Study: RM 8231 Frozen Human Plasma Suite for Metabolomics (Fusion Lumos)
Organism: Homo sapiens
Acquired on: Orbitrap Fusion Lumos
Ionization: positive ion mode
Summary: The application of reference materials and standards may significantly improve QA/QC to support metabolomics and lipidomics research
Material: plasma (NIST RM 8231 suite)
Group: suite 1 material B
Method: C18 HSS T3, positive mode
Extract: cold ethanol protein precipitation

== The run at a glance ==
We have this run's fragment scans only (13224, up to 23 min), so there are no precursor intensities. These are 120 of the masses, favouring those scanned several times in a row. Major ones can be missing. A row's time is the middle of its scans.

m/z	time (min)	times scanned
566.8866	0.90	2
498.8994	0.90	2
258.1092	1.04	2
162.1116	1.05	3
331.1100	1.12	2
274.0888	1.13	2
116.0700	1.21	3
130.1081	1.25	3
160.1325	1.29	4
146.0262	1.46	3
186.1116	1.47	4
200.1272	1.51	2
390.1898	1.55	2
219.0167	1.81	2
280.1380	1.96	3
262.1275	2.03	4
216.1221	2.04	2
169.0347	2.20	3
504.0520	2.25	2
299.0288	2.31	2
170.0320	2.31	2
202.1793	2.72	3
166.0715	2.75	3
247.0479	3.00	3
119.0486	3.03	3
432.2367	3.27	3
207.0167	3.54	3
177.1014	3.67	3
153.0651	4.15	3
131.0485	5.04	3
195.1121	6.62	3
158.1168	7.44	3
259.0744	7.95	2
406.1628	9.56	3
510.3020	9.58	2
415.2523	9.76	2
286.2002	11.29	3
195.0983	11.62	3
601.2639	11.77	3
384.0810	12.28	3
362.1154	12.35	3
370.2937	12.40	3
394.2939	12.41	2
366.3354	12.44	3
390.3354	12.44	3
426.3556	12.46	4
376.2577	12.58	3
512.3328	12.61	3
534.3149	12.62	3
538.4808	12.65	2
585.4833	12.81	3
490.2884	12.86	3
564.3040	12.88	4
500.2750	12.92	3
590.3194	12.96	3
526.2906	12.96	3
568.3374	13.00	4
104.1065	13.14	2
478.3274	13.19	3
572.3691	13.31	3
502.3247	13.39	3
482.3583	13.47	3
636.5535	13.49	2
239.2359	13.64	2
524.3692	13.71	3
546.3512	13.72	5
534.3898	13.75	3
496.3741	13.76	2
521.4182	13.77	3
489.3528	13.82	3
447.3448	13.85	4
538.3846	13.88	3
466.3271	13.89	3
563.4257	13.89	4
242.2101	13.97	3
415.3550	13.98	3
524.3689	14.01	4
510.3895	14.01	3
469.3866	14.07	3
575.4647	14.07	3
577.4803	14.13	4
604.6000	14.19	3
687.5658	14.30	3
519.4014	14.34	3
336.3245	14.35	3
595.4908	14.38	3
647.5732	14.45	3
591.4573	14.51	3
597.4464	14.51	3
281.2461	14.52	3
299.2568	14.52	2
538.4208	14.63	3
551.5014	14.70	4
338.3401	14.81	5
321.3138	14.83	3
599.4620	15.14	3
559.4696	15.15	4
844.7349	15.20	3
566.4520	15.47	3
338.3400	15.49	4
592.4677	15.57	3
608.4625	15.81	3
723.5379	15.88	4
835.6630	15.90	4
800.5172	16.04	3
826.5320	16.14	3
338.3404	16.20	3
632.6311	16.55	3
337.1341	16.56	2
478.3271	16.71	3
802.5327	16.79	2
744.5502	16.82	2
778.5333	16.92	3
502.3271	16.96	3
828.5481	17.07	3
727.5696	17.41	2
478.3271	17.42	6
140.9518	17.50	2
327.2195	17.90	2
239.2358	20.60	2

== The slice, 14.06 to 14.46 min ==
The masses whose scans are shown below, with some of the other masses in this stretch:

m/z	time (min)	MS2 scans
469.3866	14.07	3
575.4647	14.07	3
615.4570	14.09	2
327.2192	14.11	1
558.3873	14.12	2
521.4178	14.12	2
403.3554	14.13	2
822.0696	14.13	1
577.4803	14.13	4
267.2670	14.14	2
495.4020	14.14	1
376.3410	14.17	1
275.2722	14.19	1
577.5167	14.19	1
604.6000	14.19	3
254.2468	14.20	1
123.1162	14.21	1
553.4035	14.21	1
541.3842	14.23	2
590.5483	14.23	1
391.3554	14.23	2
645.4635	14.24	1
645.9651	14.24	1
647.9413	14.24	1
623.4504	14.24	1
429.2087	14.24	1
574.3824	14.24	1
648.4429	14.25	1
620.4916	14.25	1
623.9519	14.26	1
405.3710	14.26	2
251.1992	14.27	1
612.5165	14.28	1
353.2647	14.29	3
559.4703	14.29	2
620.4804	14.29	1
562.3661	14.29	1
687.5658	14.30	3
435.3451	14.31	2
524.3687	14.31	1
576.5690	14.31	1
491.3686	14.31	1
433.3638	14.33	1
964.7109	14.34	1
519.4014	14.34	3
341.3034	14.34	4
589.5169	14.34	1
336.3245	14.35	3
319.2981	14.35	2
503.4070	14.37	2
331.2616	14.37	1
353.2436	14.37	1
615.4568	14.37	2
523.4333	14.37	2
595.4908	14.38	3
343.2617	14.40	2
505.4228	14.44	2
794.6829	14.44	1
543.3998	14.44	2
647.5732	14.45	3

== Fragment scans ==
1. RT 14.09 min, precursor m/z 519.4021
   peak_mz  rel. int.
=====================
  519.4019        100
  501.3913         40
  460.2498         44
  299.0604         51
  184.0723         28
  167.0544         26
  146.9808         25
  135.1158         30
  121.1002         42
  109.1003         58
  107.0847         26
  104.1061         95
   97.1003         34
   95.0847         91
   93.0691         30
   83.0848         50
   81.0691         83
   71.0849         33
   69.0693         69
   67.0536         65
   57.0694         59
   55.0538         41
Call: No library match. Formula: undetermined. By mass alone: 135.1158 C10H15+, 121.1002 C9H13+, 109.1003 C8H13+, 107.0847 C8H11+, 104.1061 C5H14NO+, 97.1003 C7H13+, 95.0847 C7H11+, 93.0691 C7H9+, 83.0848 C6H11+, 81.0691 C6H9+, 71.0849 C5H11+, 69.0693 C5H9+, 67.0536 C5H7+, 57.0694 C4H9+, 55.0538 C4H7+. Possible markers: 104.1061 (choline).

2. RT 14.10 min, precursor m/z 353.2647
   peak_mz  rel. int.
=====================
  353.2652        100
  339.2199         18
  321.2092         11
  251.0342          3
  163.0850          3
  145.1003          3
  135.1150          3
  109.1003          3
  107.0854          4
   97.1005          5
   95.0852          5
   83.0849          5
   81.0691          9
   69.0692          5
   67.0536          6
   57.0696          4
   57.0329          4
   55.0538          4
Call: Ion formula probably C19H38NaO4+. This scan alone may not settle the call. Estimated probability 0.77.
Peak assignments:
m/z 55.0538 C4H7+
m/z 57.0329 C3H5O+
m/z 57.0696 C4H9+
m/z 67.0536 C5H7+
m/z 69.0692 C5H9+
m/z 81.0691 C6H9+
m/z 83.0849 C6H11+
m/z 95.0852 C7H11+
m/z 97.1005 C7H13+
m/z 107.0854 C8H11+
m/z 109.1003 C8H13+
m/z 135.1150 C10H15+
m/z 145.1003 C11H13+
m/z 353.2652 C19H38NaO4+ (precursor)

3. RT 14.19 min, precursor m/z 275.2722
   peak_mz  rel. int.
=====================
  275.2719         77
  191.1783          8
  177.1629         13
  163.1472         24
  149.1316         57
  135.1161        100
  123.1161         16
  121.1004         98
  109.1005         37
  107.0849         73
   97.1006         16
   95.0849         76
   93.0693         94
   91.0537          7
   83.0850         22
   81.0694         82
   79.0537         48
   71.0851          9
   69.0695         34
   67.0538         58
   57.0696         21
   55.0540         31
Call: The ion is C20H35+. Estimated probability 1.00.
Peak assignments:
m/z 55.0540 C4H7+
m/z 57.0696 C4H9+
m/z 67.0538 C5H7+
m/z 69.0695 C5H9+
m/z 71.0851 C5H11+
m/z 79.0537 C6H7+
m/z 81.0694 C6H9+
m/z 83.0850 C6H11+
m/z 91.0537 C7H7+
m/z 93.0693 C7H9+
m/z 95.0849 C7H11+
m/z 97.1006 C7H13+
m/z 107.0849 C8H11+
m/z 109.1005 C8H13+
m/z 121.1004 C9H13+
m/z 123.1161 C9H15+
m/z 135.1161 C10H15+
m/z 149.1316 C11H17+
m/z 163.1472 C12H19+
m/z 177.1629 C13H21+ loss of C7H14
m/z 191.1783 C14H23+ loss of C6H12
m/z 275.2719 C20H35+ (precursor)

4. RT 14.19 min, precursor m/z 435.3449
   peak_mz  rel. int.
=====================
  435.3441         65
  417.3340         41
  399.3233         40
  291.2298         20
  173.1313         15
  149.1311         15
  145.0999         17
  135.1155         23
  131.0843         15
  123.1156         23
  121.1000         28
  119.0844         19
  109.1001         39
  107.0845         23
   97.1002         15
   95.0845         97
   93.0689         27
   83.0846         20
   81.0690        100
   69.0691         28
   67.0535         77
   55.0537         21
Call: The ion is C27H47O4+. Estimated probability 0.97.
Peak assignments:
m/z 55.0537 C4H7+
m/z 67.0535 C5H7+
m/z 69.0691 C5H9+
m/z 81.0690 C6H9+
m/z 83.0846 C6H11+
m/z 93.0689 C7H9+
m/z 95.0845 C7H11+
m/z 97.1002 C7H13+
m/z 107.0845 C8H11+
m/z 109.1001 C8H13+
m/z 119.0844 C9H11+
m/z 121.1000 C9H13+
m/z 123.1156 C9H15+
m/z 131.0843 C10H11+
m/z 135.1155 C10H15+
m/z 145.0999 C11H13+
m/z 149.1311 C11H17+
m/z 173.1313 C13H17+
m/z 291.2298 C19H31O2+
m/z 399.3233 C27H43O2+ loss of 2 H2O
m/z 417.3340 C27H45O3+ loss of H2O
m/z 435.3441 C27H47O4+ (precursor)

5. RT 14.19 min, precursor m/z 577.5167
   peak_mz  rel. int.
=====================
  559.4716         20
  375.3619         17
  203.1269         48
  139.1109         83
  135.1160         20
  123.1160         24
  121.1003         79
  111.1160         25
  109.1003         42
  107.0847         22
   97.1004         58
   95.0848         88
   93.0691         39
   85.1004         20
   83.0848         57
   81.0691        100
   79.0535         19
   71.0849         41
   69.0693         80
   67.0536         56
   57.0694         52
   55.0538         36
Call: The ion is C37H69O4+. Estimated probability 0.96.
Peak assignments:
m/z 55.0538 C4H7+
m/z 57.0694 C4H9+
m/z 67.0536 C5H7+
m/z 69.0693 C5H9+
m/z 71.0849 C5H11+
m/z 79.0535 C6H7+
m/z 81.0691 C6H9+
m/z 83.0848 C6H11+
m/z 85.1004 C6H13+
m/z 93.0691 C7H9+
m/z 95.0848 C7H11+
m/z 97.1004 C7H13+
m/z 107.0847 C8H11+
m/z 109.1003 C8H13+
m/z 111.1160 C8H15+
m/z 121.1003 C9H13+
m/z 123.1160 C9H15+
m/z 135.1160 C10H15+
m/z 139.1109 C9H15O+
m/z 203.1269 C10H19O4+

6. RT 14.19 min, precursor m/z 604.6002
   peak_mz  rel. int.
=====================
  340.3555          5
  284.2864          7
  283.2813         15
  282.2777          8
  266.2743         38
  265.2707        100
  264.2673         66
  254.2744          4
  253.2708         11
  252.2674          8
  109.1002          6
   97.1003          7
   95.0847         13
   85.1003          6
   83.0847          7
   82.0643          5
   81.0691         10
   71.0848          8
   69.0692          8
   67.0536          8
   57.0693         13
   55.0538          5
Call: Level 3: Cer 18:1;O2/22:0 | C40H79NO3 | [M+H-H2O]+. Double-bond positions are not determined.
Peak assignments:
m/z 55.0538 C4H7+
m/z 57.0693 C4H9+
m/z 67.0536 C5H7+
m/z 69.0692 C5H9+
m/z 71.0848 C5H11+
m/z 81.0691 C6H9+
m/z 82.0643 C5H8N+
m/z 83.0847 C6H11+
m/z 85.1003 C6H13+
m/z 95.0847 C7H11+
m/z 97.1003 C7H13+
m/z 109.1002 C8H13+
m/z 252.2674 C17H34N+
m/z 264.2673 C18H34N+
m/z 282.2777 C18H36NO+
m/z 340.3555 C22H46NO+

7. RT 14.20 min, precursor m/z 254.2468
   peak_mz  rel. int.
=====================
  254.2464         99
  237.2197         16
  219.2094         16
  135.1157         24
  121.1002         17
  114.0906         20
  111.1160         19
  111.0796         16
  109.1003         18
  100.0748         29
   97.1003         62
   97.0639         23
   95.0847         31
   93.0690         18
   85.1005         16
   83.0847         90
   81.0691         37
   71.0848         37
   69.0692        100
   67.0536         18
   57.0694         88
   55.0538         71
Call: A weak lead: FA 16:1 amide, C16H31NO, [M+H]+. Estimated probability 0.65.
Peak assignments:
m/z 55.0538 C4H7+
m/z 57.0694 C4H9+
m/z 67.0536 C5H7+
m/z 69.0692 C5H9+
m/z 71.0848 C5H11+
m/z 81.0691 C6H9+
m/z 83.0847 C6H11+
m/z 85.1005 C6H13+
m/z 93.0690 C7H9+
m/z 95.0847 C7H11+
m/z 97.0639 C6H9O+
m/z 97.1003 C7H13+
m/z 100.0748 C5H10NO+
m/z 109.1003 C8H13+
m/z 111.0796 C7H11O+
m/z 111.1160 C8H15+
m/z 114.0906 C6H12NO+
m/z 121.1002 C9H13+
m/z 135.1157 C10H15+
m/z 219.2094 C16H27+ loss of H2O + NH3
m/z 237.2197 C16H29O+ loss of NH3
m/z 254.2464 C16H32NO+ (precursor)

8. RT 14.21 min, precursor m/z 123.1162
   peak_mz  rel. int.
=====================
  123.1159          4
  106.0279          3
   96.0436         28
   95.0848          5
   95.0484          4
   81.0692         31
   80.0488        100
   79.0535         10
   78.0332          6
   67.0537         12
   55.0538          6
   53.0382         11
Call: The ion is C9H15+. This scan alone may not settle the call.

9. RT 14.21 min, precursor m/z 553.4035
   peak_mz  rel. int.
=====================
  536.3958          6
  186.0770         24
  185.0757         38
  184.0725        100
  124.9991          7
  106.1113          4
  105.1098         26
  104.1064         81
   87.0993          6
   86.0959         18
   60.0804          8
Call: Likely the lipid PC O-20:0 (C28H58NO7P, [M+H]+). The selected precursor is its M+1 isotope peak. Estimated probability 0.78.

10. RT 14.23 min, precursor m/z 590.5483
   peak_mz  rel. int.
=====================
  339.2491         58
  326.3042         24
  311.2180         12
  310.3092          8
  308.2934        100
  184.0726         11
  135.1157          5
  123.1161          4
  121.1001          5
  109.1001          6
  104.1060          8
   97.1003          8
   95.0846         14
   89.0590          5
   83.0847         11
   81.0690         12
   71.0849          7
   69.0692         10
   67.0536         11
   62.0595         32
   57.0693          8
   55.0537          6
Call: C38H72NO3+; most likely C38H71NO3 as [M+H]+. No structure assigned. Estimated probability 0.84.
Peak assignments:
m/z 55.0537 C4H7+
m/z 57.0693 C4H9+
m/z 62.0595 C2H8NO+
m/z 67.0536 C5H7+
m/z 69.0692 C5H9+
m/z 71.0849 C5H11+
m/z 81.0690 C6H9+
m/z 83.0847 C6H11+
m/z 95.0846 C7H11+
m/z 97.1003 C7H13+
m/z 104.1060 C5H14NO+
m/z 109.1001 C8H13+
m/z 121.1001 C9H13+
m/z 123.1161 C9H15+
m/z 135.1157 C10H15+
m/z 308.2934 C20H38NO+

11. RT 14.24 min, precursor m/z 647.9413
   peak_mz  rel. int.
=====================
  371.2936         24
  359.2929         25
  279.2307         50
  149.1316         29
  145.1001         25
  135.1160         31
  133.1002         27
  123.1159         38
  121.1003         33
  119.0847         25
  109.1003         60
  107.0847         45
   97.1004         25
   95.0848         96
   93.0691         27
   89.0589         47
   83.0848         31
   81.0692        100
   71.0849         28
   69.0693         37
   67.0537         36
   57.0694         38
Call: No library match. Formula: undetermined. By mass alone: 149.1316 C11H17+, 145.1001 C11H13+, 135.1160 C10H15+, 133.1002 C10H13+, 123.1159 C9H15+, 121.1003 C9H13+, 119.0847 C9H11+, 109.1003 C8H13+, 107.0847 C8H11+, 97.1004 C7H13+, 95.0848 C7H11+, 93.0691 C7H9+, 89.0589 C4H9O2+, 83.0848 C6H11+, 81.0692 C6H9+, 71.0849 C5H11+, 69.0693 C5H9+, 67.0537 C5H7+, 57.0694 C4H9+. Possible markers: 89.0589 (polyethylene glycol unit).

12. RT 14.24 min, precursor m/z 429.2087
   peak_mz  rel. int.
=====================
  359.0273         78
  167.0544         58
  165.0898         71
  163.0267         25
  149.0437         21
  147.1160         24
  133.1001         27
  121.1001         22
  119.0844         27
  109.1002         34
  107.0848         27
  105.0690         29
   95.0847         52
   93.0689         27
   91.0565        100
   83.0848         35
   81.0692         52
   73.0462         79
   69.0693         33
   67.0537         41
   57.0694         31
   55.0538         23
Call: C20H38NaO4S2+; most likely C20H38O4S2 as [M+Na]+. No structure assigned. This scan alone may not settle the call. Estimated probability 0.71.
Ranked candidates for C20H38O4S2 [M+Na]+:
CCCCC(CC)COC(=O)CSSCC(=O)OCC(CC)CCCC 9%
CC(C)CCCCCOC(=O)CSSCC(=O)OCCCCCC(C)C 5%
dioctyl 2,3-bis(sulfanyl)butanedioate, CCCCCCCCOC(=O)C(S)C(S)C(=O)OCCCCCCCC 4%
CC(C)CC(C)CCOC(=O)CSSCC(=O)OCCC(C)CC(C)C 3%
something else 79%
Peak assignments:
m/z 55.0538 C4H7+
m/z 57.0694 C4H9+
m/z 67.0537 C5H7+
m/z 69.0693 C5H9+
m/z 81.0692 C6H9+
m/z 83.0848 C6H11+
m/z 91.0565 C4H11S+
m/z 93.0689 C7H9+
m/z 95.0847 C7H11+
m/z 105.0690 C8H9+
m/z 107.0848 C8H11+
m/z 109.1002 C8H13+
m/z 119.0844 C9H11+
m/z 121.1001 C9H13+
m/z 133.1001 C10H13+
m/z 147.1160 C11H15+
m/z 149.0437 C6H13S2+
m/z 165.0898 C10H13O2+
m/z 167.0544 C6H15OS2+

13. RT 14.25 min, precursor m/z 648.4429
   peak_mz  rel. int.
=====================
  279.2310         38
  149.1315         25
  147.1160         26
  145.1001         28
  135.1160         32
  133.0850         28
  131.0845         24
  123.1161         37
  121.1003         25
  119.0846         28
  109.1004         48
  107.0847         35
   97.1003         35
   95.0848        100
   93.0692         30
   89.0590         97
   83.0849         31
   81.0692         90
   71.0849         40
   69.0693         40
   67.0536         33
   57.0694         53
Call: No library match. Ranked ion formulas (unconfirmed): C37H62NO8+, score 0.38. By mass alone: 149.1315 C11H17+, 147.1160 C11H15+, 145.1001 C11H13+, 135.1160 C10H15+, 133.0850 C6H13O3+, 131.0845 C10H11+, 123.1161 C9H15+, 121.1003 C9H13+, 119.0846 C9H11+, 109.1004 C8H13+, 107.0847 C8H11+, 97.1003 C7H13+, 95.0848 C7H11+, 93.0692 C7H9+, 89.0590 C4H9O2+, 83.0849 C6H11+, 81.0692 C6H9+, 71.0849 C5H11+, 69.0693 C5H9+, 67.0536 C5H7+, 57.0694 C4H9+. Possible markers: 133.0850 (polyethylene glycol unit), 89.0590 (polyethylene glycol unit).

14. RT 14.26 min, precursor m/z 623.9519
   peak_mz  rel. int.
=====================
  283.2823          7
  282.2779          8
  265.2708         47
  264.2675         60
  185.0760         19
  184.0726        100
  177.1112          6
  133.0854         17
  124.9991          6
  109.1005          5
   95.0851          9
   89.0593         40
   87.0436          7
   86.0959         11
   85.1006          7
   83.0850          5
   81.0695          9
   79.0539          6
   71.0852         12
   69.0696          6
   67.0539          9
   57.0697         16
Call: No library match. Formula: undetermined. By mass alone: 133.0854 C6H13O3+, 109.1005 C8H13+, 95.0851 C7H11+, 89.0593 C4H9O2+, 87.0436 C4H7O2+, 86.0959 C5H12N+, 85.1006 C6H13+, 83.0850 C6H11+, 81.0695 C6H9+, 79.0539 C6H7+, 71.0852 C5H11+, 69.0696 C5H9+, 67.0539 C5H7+, 57.0697 C4H9+. Possible markers: 133.0854 (polyethylene glycol unit), 89.0593 (polyethylene glycol unit).

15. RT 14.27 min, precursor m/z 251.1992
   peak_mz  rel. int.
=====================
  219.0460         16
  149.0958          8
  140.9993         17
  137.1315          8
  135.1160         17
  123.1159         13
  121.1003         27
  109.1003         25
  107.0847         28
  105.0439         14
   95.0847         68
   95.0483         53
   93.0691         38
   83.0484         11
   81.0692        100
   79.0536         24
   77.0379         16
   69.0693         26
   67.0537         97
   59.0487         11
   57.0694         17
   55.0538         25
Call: The ion is C16H27O2+. Estimated probability 1.00.
Peak assignments:
m/z 55.0538 C4H7+
m/z 57.0694 C4H9+
m/z 59.0487 C3H7O+
m/z 67.0537 C5H7+
m/z 69.0693 C5H9+
m/z 77.0379 C6H5+
m/z 79.0536 C6H7+
m/z 81.0692 C6H9+
m/z 83.0484 C5H7O+
m/z 93.0691 C7H9+
m/z 95.0483 C6H7O+
m/z 95.0847 C7H11+
m/z 107.0847 C8H11+
m/z 109.1003 C8H13+
m/z 121.1003 C9H13+
m/z 123.1159 C9H15+
m/z 135.1160 C10H15+
m/z 137.1315 C10H17+
m/z 149.0958 C10H13O+

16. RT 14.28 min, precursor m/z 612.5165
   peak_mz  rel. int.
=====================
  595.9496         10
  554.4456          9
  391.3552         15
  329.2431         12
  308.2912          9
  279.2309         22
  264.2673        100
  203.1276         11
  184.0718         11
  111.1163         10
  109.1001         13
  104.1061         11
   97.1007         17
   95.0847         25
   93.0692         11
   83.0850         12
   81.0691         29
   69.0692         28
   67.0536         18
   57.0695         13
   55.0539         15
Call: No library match. Formula: undetermined. By mass alone: 111.1163 C8H15+, 109.1001 C8H13+, 104.1061 C5H14NO+, 97.1007 C7H13+, 95.0847 C7H11+, 93.0692 C7H9+, 83.0850 C6H11+, 81.0691 C6H9+, 69.0692 C5H9+, 67.0536 C5H7+, 57.0695 C4H9+, 55.0539 C4H7+.

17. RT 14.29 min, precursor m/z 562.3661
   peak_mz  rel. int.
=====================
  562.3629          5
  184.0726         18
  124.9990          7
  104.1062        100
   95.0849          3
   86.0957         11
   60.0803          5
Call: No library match. Formula: undetermined. By mass alone: 104.1062 C5H14NO+, 86.0957 C5H12N+. Possible markers: 104.1062 (choline).

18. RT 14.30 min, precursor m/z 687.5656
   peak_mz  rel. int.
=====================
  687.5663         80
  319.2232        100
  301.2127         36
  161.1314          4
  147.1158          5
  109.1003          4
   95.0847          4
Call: C45H76NaO3+; most likely C45H76O3 as [M+Na]+. No structure assigned. Estimated probability 0.72. Class: Steroids and steroid derivatives.
Peak assignments:
m/z 95.0847 C7H11+
m/z 147.1158 C11H15+
m/z 161.1314 C12H17+
m/z 319.2232 C20H31O3+
m/z 687.5663 C45H76NaO3+ (precursor)

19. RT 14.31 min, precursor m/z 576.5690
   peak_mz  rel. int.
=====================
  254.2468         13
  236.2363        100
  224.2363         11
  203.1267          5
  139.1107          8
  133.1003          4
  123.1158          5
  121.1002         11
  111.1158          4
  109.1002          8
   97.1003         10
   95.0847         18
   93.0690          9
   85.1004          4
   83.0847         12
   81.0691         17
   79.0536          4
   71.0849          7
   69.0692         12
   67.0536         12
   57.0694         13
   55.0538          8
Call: The ion is C38H74NO2+. Estimated probability 0.99.
Peak assignments:
m/z 55.0538 C4H7+
m/z 57.0694 C4H9+
m/z 67.0536 C5H7+
m/z 69.0692 C5H9+
m/z 71.0849 C5H11+
m/z 79.0536 C6H7+
m/z 81.0691 C6H9+
m/z 83.0847 C6H11+
m/z 93.0690 C7H9+
m/z 95.0847 C7H11+
m/z 97.1003 C7H13+
m/z 109.1002 C8H13+
m/z 111.1158 C8H15+
m/z 121.1002 C9H13+
m/z 123.1158 C9H15+
m/z 139.1107 C9H15O+
m/z 224.2363 C15H30N+
m/z 236.2363 C16H30N+
m/z 254.2468 C16H32NO+

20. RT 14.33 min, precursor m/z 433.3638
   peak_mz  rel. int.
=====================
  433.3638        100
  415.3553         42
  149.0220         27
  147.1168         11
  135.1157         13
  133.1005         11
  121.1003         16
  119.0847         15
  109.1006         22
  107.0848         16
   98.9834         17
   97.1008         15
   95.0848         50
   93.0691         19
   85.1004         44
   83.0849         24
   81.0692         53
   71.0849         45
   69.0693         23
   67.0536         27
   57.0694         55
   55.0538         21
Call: The ion is C28H49O3+. Estimated probability 0.99.
Peak assignments:
m/z 55.0538 C4H7+
m/z 57.0694 C4H9+
m/z 67.0536 C5H7+
m/z 69.0693 C5H9+
m/z 71.0849 C5H11+
m/z 81.0692 C6H9+
m/z 83.0849 C6H11+
m/z 85.1004 C6H13+
m/z 93.0691 C7H9+
m/z 95.0848 C7H11+
m/z 97.1008 C7H13+
m/z 107.0848 C8H11+
m/z 109.1006 C8H13+
m/z 119.0847 C9H11+
m/z 121.1003 C9H13+
m/z 133.1005 C10H13+
m/z 135.1157 C10H15+
m/z 415.3553 C28H47O2+ loss of H2O
m/z 433.3638 C28H49O3+ (precursor)

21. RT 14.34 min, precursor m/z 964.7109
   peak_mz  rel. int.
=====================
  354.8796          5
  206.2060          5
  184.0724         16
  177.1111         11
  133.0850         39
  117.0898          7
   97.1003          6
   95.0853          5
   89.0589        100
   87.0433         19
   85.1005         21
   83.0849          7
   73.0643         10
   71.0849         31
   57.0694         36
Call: C48H102NO17+; most likely C48H98O17 as [M+NH4]+. No structure assigned. Estimated probability 0.93.
Peak assignments:
m/z 57.0694 C4H9+
m/z 71.0849 C5H11+
m/z 73.0643 C4H9O+
m/z 83.0849 C6H11+
m/z 85.1005 C6H13+
m/z 87.0433 C4H7O2+
m/z 89.0589 C4H9O2+
m/z 95.0853 C7H11+
m/z 97.1003 C7H13+
m/z 117.0898 C6H13O2+
m/z 133.0850 C6H13O3+
m/z 177.1111 C8H17O4+

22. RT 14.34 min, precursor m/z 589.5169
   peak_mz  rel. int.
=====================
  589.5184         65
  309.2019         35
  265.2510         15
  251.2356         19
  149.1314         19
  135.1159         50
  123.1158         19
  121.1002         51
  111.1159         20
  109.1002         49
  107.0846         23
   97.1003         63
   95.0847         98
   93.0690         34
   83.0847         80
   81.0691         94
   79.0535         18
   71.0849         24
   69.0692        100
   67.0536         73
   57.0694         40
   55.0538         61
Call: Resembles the [M+H-H2O]+ spectrum of DG 34:1 (m/z 577.5190); the precursor differs by +C. Ion formula C38H69O4+. Treat the relationship as a lead only.
Peak assignments:
m/z 55.0538 C4H7+
m/z 57.0694 C4H9+
m/z 67.0536 C5H7+
m/z 69.0692 C5H9+
m/z 71.0849 C5H11+
m/z 79.0535 C6H7+
m/z 81.0691 C6H9+
m/z 83.0847 C6H11+
m/z 93.0690 C7H9+
m/z 95.0847 C7H11+
m/z 97.1003 C7H13+
m/z 107.0846 C8H11+
m/z 109.1002 C8H13+
m/z 111.1159 C8H15+
m/z 121.1002 C9H13+
m/z 123.1158 C9H15+
m/z 135.1159 C10H15+
m/z 149.1314 C11H17+
m/z 251.2356 C17H31O+
m/z 265.2510 C18H33O+
m/z 589.5184 C38H69O4+ (precursor)

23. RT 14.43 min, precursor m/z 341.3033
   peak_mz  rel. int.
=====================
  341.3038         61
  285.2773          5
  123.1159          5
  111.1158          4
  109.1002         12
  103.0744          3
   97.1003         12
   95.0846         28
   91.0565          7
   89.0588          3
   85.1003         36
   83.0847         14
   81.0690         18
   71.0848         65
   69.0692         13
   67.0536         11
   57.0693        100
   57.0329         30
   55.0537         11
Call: The ion is C21H41O3+. Estimated probability 1.00.
Peak assignments:
m/z 55.0537 C4H7+
m/z 57.0329 C3H5O+
m/z 57.0693 C4H9+
m/z 67.0536 C5H7+
m/z 69.0692 C5H9+
m/z 71.0848 C5H11+
m/z 81.0690 C6H9+
m/z 83.0847 C6H11+
m/z 85.1003 C6H13+
m/z 95.0846 C7H11+
m/z 97.1003 C7H13+
m/z 109.1002 C8H13+
m/z 111.1158 C8H15+
m/z 123.1159 C9H15+
m/z 285.2773 C18H37O2+ loss of C3H4O
m/z 341.3038 C21H41O3+ (precursor)

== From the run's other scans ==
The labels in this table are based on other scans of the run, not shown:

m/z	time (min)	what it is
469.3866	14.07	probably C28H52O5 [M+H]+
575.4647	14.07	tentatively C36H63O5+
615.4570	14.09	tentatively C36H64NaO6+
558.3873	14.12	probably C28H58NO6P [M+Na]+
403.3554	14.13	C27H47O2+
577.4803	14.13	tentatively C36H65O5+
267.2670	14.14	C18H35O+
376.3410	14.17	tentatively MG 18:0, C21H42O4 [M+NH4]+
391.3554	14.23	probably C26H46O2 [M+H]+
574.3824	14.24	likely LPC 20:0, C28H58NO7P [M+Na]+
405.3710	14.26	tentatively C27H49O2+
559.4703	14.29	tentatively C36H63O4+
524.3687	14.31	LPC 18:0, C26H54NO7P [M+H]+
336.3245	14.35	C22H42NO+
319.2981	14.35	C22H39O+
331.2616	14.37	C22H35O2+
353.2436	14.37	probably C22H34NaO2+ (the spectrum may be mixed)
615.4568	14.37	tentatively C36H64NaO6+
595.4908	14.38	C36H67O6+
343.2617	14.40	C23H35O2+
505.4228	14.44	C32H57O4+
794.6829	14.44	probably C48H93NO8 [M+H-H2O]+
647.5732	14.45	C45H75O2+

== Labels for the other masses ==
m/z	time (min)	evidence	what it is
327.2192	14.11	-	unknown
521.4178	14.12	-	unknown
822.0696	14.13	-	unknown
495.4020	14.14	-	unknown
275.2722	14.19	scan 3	C20H35+
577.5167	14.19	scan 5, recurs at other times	C37H69O4+ (perhaps background, or a peak's tail)
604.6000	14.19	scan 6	Cer 18:1;O2/22:0, C40H79NO3 [M+H-H2O]+
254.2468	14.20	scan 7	tentatively FA 16:1 amide, C16H31NO [M+H]+, usually a lab contaminant
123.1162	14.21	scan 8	probably C9H15+
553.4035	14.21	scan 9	perhaps an isotope peak of C28H59NO7P+
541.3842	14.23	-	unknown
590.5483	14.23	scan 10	probably C38H71NO3 [M+H]+
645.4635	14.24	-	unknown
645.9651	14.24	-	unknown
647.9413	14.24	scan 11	unknown
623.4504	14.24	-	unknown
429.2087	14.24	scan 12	probably C20H38O4S2 [M+Na]+
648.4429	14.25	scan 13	unknown
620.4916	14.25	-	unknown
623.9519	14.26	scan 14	unknown
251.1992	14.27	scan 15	C16H27O2+
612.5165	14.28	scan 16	unknown
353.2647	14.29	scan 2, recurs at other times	tentatively C19H38NaO4+ (perhaps background, or a peak's tail)
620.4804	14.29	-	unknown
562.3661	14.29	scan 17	unknown
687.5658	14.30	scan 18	probably C45H76O3 [M+Na]+
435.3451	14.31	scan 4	C27H47O4+
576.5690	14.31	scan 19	C38H74NO2+
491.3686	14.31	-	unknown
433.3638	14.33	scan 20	C28H49O3+
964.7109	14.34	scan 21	probably C48H98O17 [M+NH4]+
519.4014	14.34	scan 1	unknown
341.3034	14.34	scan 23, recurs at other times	C21H41O3+ (perhaps background, or a peak's tail)
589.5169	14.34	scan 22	C38H69O4+
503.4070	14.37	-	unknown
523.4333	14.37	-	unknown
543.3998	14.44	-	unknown